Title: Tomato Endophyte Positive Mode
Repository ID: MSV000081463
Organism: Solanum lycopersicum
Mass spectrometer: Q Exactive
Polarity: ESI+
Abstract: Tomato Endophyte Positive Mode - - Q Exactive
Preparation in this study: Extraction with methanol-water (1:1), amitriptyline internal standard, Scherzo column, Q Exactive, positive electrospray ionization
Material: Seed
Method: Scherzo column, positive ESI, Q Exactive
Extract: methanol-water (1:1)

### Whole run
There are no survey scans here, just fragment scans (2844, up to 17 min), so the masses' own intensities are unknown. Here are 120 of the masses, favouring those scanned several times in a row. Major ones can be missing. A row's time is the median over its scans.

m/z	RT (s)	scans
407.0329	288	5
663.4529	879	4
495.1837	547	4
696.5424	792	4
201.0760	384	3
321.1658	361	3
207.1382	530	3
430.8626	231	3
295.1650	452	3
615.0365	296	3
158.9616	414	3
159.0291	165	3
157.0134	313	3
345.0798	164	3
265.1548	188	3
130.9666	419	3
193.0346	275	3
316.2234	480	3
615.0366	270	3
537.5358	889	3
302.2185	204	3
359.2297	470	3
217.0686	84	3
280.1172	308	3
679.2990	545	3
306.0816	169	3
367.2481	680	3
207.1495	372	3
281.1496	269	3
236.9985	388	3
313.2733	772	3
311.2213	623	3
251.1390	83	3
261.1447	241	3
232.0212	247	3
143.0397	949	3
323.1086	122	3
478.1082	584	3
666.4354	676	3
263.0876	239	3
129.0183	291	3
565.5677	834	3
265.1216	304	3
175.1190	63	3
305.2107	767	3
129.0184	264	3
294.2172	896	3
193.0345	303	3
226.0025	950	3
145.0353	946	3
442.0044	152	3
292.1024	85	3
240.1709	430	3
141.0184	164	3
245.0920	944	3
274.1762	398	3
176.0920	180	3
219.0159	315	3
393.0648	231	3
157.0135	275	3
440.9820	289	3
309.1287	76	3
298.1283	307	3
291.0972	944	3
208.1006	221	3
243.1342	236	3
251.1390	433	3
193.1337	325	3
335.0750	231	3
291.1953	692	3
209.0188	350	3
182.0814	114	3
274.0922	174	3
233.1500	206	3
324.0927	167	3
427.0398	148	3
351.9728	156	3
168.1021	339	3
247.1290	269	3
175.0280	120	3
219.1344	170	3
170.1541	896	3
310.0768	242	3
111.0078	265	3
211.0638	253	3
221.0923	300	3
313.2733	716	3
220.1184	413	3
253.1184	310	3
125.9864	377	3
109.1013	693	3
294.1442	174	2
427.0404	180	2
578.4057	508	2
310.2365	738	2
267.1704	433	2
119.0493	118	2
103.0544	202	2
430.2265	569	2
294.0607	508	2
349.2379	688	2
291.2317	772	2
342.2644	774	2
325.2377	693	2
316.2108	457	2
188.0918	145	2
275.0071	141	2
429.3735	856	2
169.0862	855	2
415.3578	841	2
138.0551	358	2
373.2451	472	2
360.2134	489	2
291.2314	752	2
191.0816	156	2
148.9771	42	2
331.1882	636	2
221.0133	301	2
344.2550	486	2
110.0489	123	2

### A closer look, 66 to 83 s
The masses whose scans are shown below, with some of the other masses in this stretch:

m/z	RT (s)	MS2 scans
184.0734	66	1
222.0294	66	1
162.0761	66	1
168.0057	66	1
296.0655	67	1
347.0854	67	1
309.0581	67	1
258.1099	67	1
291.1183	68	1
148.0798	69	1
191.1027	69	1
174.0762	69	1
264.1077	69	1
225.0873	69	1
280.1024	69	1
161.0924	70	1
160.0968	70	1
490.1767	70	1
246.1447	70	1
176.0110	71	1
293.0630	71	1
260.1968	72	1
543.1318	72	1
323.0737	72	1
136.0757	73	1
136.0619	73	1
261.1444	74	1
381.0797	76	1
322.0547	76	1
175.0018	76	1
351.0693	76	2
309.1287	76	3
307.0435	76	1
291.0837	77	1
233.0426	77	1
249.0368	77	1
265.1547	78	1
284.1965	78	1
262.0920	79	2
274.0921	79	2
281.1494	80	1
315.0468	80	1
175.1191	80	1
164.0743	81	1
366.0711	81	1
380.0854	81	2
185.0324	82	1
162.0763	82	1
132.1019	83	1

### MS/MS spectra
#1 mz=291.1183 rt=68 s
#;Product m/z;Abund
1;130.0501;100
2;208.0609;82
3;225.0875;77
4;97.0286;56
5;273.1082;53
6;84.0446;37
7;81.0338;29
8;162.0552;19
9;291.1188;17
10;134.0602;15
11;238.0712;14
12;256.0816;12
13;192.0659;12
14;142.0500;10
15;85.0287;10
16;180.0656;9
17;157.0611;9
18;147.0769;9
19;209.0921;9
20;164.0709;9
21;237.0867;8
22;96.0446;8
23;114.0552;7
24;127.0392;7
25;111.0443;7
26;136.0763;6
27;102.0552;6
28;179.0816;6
C11H19N2O7+; most likely C11H18N2O7 as [M+H]+. No structure assigned. Confidence 0.75. Class: Carboxylic acids and derivatives.
Possible structures (probability): 0.25 Chrysopine, NC(=O)CCC1NCC2(OCC(O)C(O)C2O)OC1=O as [M+H]+; 0.21 NC(=O)CCC(NCC(=O)C(O)C(O)C(O)CO)C(=O)O as [M+H-H2O]+; 0.54 not listed
Assigned peaks: 81.0338 = C5H5O+; 84.0446 = C4H6NO+; 85.0287 = C4H5O2+; 96.0446 = C5H6NO+; 97.0286 = C5H5O2+; 102.0552 = C4H8NO2+; 111.0443 = C6H7O2+; 114.0552 = C5H8NO2+; 127.0392 = C6H7O3+; 130.0501 = C5H8NO3+; 134.0602 = C8H8NO+; 136.0763 = C8H10NO+; 142.0500 = C6H8NO3+; 147.0769 = C5H11N2O3+; 157.0611 = C6H9N2O3+; 162.0552 = C9H8NO2+; 164.0709 = C9H10NO2+; 179.0816 = C9H11N2O2+; 180.0656 = C9H10NO3+; 192.0659 = C10H10NO3+; 208.0609 = C10H10NO4+; 209.0921 = C10H13N2O3+; 225.0875 = C10H13N2O4+; 237.0867 = C11H13N2O4+ (loss of 3 H2O); 238.0712 = C11H12NO5+ (loss of 2 H2O + NH3); 256.0816 = C11H14NO6+ (loss of H2O + NH3); 273.1082 = C11H17N2O6+ (loss of H2O); 291.1188 = C11H19N2O7+ precursor

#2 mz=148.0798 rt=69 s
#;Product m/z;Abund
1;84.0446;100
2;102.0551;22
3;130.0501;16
Likely Glutamine, NC(=O)CCC(N)C(=O)O (C5H10N2O3, [M+H]+). Confidence 0.85. Class: Carboxylic acids and derivatives. What was isolated is the M+1 isotope of that ion.

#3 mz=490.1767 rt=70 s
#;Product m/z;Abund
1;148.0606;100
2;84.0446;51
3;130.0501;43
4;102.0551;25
Probably not a sample metabolite as such: magnesium adduct ion, MgC17H30N4O11+. Confidence 0.56.

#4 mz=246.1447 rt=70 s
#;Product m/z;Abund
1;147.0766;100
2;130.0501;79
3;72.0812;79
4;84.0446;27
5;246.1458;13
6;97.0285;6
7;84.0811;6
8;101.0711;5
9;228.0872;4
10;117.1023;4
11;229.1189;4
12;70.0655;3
Tentatively H-Val-Gln-OH, CC(C)C(N)C(=O)NC(CCC(N)=O)C(=O)O or a related isomer (C10H19N3O4, [M+H]+). Confidence 0.64. Class: Carboxylic acids and derivatives.
Assigned peaks: 72.0812 = C4H10N+; 84.0446 = C4H6NO+; 84.0811 = C5H10N+; 97.0285 = C5H5O2+; 101.0711 = C4H9N2O+; 130.0501 = C5H8NO3+; 147.0766 = C5H11N2O3+ (loss of C5H9NO); 246.1458 = C10H20N3O4+ precursor

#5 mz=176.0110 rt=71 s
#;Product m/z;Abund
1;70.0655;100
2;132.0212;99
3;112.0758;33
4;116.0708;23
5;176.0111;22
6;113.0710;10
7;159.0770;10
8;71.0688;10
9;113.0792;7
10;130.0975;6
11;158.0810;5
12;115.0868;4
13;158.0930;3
Mass differences fit CO2 to 132.0212. No formula scored well. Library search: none.

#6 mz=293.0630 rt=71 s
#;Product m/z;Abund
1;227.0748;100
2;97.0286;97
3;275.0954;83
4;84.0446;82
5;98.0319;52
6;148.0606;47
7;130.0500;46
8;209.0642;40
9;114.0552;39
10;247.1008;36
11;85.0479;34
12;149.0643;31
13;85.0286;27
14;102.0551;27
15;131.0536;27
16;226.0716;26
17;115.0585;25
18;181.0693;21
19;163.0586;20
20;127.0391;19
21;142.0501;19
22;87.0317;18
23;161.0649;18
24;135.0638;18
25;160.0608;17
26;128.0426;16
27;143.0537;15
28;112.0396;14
By mass alone: 160.0608 C6H10NO4+, 142.0501 C6H8NO3+, 130.0500 C5H8NO3+, 127.0391 C6H7O3+, 114.0552 C5H8NO2+, 112.0396 C5H6NO2+, 102.0551 C4H8NO2+, 97.0286 C5H5O2+, 85.0286 C4H5O2+, 84.0446 C4H6NO+. No formula scored well. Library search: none.

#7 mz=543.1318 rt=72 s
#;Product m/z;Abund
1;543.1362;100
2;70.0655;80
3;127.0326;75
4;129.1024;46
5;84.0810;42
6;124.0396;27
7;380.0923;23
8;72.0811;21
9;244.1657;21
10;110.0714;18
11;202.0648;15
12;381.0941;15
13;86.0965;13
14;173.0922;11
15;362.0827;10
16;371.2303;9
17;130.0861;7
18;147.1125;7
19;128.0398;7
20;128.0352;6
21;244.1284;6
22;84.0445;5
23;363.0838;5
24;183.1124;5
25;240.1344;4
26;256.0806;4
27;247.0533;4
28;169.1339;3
By mass alone: 173.0922 C7H13N2O3+, 147.1125 C6H15N2O2+, 129.1024 C6H13N2O+, 124.0396 C6H6NO2+, 110.0714 C5H8N3+, 86.0965 C5H12N+, 84.0810 C5H10N+, 84.0445 C4H6NO+, 72.0811 C4H10N+, 70.0655 C4H8N+. No formula scored well. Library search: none.

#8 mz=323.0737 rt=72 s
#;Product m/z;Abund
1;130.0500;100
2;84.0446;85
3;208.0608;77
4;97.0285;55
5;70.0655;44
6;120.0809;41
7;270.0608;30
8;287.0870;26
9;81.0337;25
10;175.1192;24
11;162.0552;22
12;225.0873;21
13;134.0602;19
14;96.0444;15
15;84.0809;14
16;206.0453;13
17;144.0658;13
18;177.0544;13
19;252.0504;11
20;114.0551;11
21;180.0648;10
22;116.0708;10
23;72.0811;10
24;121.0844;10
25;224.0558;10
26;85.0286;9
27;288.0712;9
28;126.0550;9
By mass alone: 144.0658 C6H10NO3+, 130.0500 C5H8NO3+, 126.0550 C6H8NO2+, 120.0809 C8H10N+, 116.0708 C5H10NO2+, 114.0551 C5H8NO2+, 97.0285 C5H5O2+, 96.0444 C5H6NO+, 85.0286 C4H5O2+, 84.0809 C5H10N+, 84.0446 C4H6NO+, 81.0337 C5H5O+, 72.0811 C4H10N+, 70.0655 C4H8N+. No formula scored well. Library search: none.

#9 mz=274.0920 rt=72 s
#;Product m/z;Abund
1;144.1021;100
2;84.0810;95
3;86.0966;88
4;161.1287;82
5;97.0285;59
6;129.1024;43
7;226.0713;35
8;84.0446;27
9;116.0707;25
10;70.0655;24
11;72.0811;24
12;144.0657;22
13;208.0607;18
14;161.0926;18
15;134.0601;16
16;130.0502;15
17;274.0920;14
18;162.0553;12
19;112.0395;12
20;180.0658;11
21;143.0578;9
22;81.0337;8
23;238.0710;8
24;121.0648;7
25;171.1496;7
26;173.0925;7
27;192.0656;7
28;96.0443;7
Ion formula C11H16NO7+; adduct and structure open. A better scan would help confirm this. Confidence 0.90.
Assigned peaks: 70.0655 = C4H8N+; 72.0811 = C4H10N+; 81.0337 = C5H5O+; 84.0446 = C4H6NO+; 84.0810 = C5H10N+; 86.0966 = C5H12N+; 96.0443 = C5H6NO+; 97.0285 = C5H5O2+; 112.0395 = C5H6NO2+; 116.0707 = C5H10NO2+; 121.0648 = C8H9O+; 130.0502 = C5H8NO3+; 134.0601 = C8H8NO+; 144.0657 = C6H10NO3+; 144.1021 = C7H14NO2+; 162.0553 = C9H8NO2+; 180.0658 = C9H10NO3+ (loss of C2H6O4); 192.0656 = C10H10NO3+; 208.0607 = C10H10NO4+; 226.0713 = C10H12NO5+ (loss of CH4O2); 238.0710 = C11H12NO5+ (loss of 2 H2O); 274.0920 = C11H16NO7+ precursor

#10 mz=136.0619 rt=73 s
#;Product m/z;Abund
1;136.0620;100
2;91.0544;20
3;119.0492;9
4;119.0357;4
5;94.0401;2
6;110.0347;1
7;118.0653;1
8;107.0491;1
Ion formula C5H6N5+; adduct and structure open.

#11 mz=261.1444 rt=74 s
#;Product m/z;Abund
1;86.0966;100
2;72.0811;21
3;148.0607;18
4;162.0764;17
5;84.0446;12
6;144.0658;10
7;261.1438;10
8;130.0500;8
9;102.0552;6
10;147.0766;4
C11H21N2O5+; most likely C11H20N2O5 as [M+H]+. No structure assigned. Confidence 0.97. Class: Carboxylic acids and derivatives.
Assigned peaks: 72.0811 = C4H10N+; 84.0446 = C4H6NO+; 86.0966 = C5H12N+; 102.0552 = C4H8NO2+; 130.0500 = C5H8NO3+; 144.0658 = C6H10NO3+; 148.0607 = C5H10NO4+; 162.0764 = C6H12NO4+ (loss of C5H9NO); 261.1438 = C11H21N2O5+ precursor

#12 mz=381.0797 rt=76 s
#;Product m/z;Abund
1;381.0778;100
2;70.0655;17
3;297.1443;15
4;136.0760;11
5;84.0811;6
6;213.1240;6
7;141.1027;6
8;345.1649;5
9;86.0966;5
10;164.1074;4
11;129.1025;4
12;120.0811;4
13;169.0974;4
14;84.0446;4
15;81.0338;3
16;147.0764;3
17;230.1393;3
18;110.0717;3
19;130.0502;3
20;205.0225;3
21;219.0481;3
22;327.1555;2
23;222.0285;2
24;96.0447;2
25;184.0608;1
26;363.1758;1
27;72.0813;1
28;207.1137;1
By mass alone: 169.0974 C8H13N2O2+, 164.1074 C10H14NO+, 147.0764 C5H11N2O3+, 141.1027 C7H13N2O+, 136.0760 C8H10NO+, 130.0502 C5H8NO3+, 129.1025 C6H13N2O+, 120.0811 C8H10N+, 96.0447 C5H6NO+, 86.0966 C5H12N+, 84.0811 C5H10N+, 84.0446 C4H6NO+, 81.0338 C5H5O+, 72.0813 C4H10N+, 70.0655 C4H8N+. No formula scored well. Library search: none.

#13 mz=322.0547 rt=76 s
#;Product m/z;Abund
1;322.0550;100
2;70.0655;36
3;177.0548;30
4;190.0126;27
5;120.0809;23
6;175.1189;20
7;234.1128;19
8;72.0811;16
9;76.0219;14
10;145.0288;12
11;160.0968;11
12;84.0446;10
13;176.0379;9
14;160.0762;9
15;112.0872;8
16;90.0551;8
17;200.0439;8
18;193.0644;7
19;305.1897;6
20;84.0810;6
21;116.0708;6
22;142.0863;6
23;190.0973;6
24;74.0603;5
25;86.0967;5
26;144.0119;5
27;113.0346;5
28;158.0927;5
Mass differences fit C5H8O4 to 190.0126. By mass alone: 158.0927 C6H12N3O2+, 120.0809 C8H10N+, 116.0708 C5H10NO2+, 113.0346 C4H5N2O2+, 112.0872 C5H10N3+, 90.0551 C3H8NO2+, 86.0967 C5H12N+, 84.0810 C5H10N+, 84.0446 C4H6NO+, 74.0603 C3H8NO+, 72.0811 C4H10N+, 70.0655 C4H8N+. Candidate ion formulas, none certain: C15H13FNO4S+, score 0.15. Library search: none.

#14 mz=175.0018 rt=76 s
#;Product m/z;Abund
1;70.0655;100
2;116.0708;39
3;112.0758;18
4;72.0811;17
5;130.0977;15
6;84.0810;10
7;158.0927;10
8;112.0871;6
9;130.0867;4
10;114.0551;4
No formula scored well. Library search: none.

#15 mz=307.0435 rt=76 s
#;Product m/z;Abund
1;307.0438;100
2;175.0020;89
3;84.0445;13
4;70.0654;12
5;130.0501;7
Mass differences fit C5H8O4 to 175.0020. By mass alone: 130.0501 C5H8NO3+, 84.0445 C4H6NO+, 70.0654 C4H8N+. Candidate ion formulas, none certain: C8H12N4O7P+, score 0.14. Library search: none.

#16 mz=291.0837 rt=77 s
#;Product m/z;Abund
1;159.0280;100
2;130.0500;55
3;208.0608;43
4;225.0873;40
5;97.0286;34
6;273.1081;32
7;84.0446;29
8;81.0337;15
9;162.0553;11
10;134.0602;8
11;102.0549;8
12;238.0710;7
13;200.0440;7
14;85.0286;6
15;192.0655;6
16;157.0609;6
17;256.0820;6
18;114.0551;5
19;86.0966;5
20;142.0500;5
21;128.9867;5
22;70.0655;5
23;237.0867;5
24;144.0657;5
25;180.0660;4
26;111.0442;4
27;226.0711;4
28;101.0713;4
By mass alone: 157.0609 C6H9N2O3+, 142.0500 C6H8NO3+, 130.0500 C5H8NO3+, 114.0551 C5H8NO2+, 102.0549 C4H8NO2+, 97.0286 C5H5O2+, 86.0966 C5H12N+, 85.0286 C4H5O2+, 84.0446 C4H6NO+, 81.0337 C5H5O+, 70.0655 C4H8N+. No formula scored well. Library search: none.

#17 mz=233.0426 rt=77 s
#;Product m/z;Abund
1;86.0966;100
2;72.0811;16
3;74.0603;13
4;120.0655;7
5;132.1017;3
By mass alone: 74.0603 C3H8NO+, 72.0811 C4H10N+. No formula scored well. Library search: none.

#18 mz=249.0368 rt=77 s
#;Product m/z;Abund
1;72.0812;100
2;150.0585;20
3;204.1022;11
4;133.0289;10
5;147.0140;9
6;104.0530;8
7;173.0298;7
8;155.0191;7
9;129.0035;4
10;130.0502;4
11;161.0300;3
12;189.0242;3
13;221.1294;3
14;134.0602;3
Best ion formula, uncertain: C10H10NaO6+. This ion alone may not settle the call. Some main peaks are unassigned, so the spectrum may be mixed.

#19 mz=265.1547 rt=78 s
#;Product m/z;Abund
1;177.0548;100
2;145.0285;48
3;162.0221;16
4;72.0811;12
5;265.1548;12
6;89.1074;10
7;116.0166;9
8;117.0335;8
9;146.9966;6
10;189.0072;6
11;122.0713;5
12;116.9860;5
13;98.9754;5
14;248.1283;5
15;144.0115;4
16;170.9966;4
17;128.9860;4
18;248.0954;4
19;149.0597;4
Likely Feruloylputrescine, COc1cc(C=CC(=O)NCCCCN)ccc1O (C14H20N2O3, [M+H]+). Confidence 0.84. Class: Cinnamic acids and derivatives.
Possible structures for C14H20N2O3 [M+H]+ (probability): 0.84 Feruloylputrescine, COc1cc(C=CC(=O)NCCCCN)ccc1O; 0.04 COc1ccc(C=CC(=O)NCCCCN)cc1O; 0.12 not listed
Assigned peaks: 72.0811 = C4H10N+ (*CCCCN); 89.1074 = C4H13N2+ (*NCCCCN); 117.0335 = C8H5O+; 145.0285 = C9H5O2+; 177.0548 = C10H9O3+ feruloyl acylium; 248.1283 = C14H18NO3+ (loss of NH3); 265.1548 = C14H21N2O3+ precursor

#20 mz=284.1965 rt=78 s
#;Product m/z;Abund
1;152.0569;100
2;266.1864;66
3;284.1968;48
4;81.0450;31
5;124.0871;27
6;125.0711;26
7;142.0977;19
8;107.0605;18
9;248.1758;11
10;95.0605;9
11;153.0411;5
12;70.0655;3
Best ion formula, uncertain: C14H26N3O3+. A better scan would help confirm this. Confidence 0.70.
Assigned peaks: 81.0450 = C4H5N2+; 95.0605 = C5H7N2+; 107.0605 = C6H7N2+; 124.0871 = C6H10N3+; 125.0711 = C6H9N2O+; 142.0977 = C6H12N3O+; 248.1758 = C14H22N3O+ (loss of 2 H2O); 266.1864 = C14H24N3O2+ (loss of H2O); 284.1968 = C14H26N3O3+ precursor

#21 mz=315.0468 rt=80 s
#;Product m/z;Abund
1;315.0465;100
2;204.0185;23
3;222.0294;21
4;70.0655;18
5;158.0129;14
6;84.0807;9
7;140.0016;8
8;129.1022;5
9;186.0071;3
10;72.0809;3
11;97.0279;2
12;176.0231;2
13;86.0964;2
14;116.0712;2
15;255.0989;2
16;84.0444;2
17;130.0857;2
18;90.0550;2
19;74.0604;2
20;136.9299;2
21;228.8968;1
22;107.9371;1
By mass alone: 90.0550 C3H8NO2+, 86.0964 C5H12N+, 84.0807 C5H10N+, 84.0444 C4H6NO+, 74.0604 C3H8NO+, 72.0809 C4H10N+, 70.0655 C4H8N+. No formula scored well. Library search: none.

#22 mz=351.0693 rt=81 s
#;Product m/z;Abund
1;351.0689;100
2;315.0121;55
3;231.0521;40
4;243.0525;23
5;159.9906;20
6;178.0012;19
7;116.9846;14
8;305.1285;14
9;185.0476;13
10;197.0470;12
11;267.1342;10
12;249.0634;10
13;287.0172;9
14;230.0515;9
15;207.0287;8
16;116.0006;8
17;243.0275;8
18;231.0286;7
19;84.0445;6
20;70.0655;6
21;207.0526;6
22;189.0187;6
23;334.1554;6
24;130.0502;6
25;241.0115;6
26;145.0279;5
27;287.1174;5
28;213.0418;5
Reads as metal adduct ion. Confidence 0.51.

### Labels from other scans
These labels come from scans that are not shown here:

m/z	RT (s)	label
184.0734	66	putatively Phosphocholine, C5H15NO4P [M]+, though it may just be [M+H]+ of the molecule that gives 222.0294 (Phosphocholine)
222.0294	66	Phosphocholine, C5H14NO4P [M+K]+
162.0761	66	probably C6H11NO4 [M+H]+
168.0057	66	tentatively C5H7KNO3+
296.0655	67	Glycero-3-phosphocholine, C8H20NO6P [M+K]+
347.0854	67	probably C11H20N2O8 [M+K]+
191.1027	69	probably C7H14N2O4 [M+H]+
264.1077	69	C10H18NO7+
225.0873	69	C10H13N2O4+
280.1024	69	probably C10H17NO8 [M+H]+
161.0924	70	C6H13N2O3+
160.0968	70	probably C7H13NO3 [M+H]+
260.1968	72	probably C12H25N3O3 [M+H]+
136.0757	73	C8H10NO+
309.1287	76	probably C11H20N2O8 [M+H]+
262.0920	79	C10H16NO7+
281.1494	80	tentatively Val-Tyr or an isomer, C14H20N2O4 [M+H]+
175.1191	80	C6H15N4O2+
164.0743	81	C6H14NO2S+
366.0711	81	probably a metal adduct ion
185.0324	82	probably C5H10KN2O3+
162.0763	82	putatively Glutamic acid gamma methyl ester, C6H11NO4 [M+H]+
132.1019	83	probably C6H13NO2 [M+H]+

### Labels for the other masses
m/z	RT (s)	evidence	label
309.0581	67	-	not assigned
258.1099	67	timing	probably [M+H]+ of the molecule that gives 296.0655 (Glycero-3-phosphocholine)
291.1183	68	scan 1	probably C11H18N2O7 [M+H]+
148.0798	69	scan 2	perhaps an isotope peak of C5H11N2O3+
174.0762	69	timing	probably [M+H-NH3]+ of the molecule that gives 191.1027 (C7H14N2O4)
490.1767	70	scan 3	probably a magnesium adduct ion
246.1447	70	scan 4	tentatively H-Val-Gln-OH or an isomer, C10H19N3O4 [M+H]+
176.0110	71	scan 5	not assigned
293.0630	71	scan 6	not assigned
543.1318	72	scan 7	not assigned
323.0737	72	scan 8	not assigned
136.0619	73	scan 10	probably C5H6N5+
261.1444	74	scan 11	probably C11H20N2O5 [M+H]+
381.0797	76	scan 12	not assigned
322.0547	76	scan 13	not assigned
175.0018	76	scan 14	not assigned
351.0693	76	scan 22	probably a metal adduct ion
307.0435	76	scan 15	not assigned
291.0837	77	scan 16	not assigned
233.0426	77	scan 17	not assigned
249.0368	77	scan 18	tentatively C10H10NaO6+ (the spectrum may be mixed)
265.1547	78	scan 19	likely Feruloylputrescine, C14H20N2O3 [M+H]+
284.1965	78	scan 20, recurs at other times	tentatively C14H26N3O3+ (perhaps background, or a peak's tail)
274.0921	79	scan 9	probably C11H16NO7+
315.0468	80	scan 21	not assigned
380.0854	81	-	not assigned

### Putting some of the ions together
- At 67 s, 2 masses probably come from one molecule, Glycero-3-phosphocholine (C8H20NO6P): 296.0655 [M+K]+ and 258.1099 [M+H]+.
- At 69 s, 2 masses probably come from one molecule, C7H14N2O4: 191.1027 [M+H]+ and 174.0762 [M+H-NH3]+.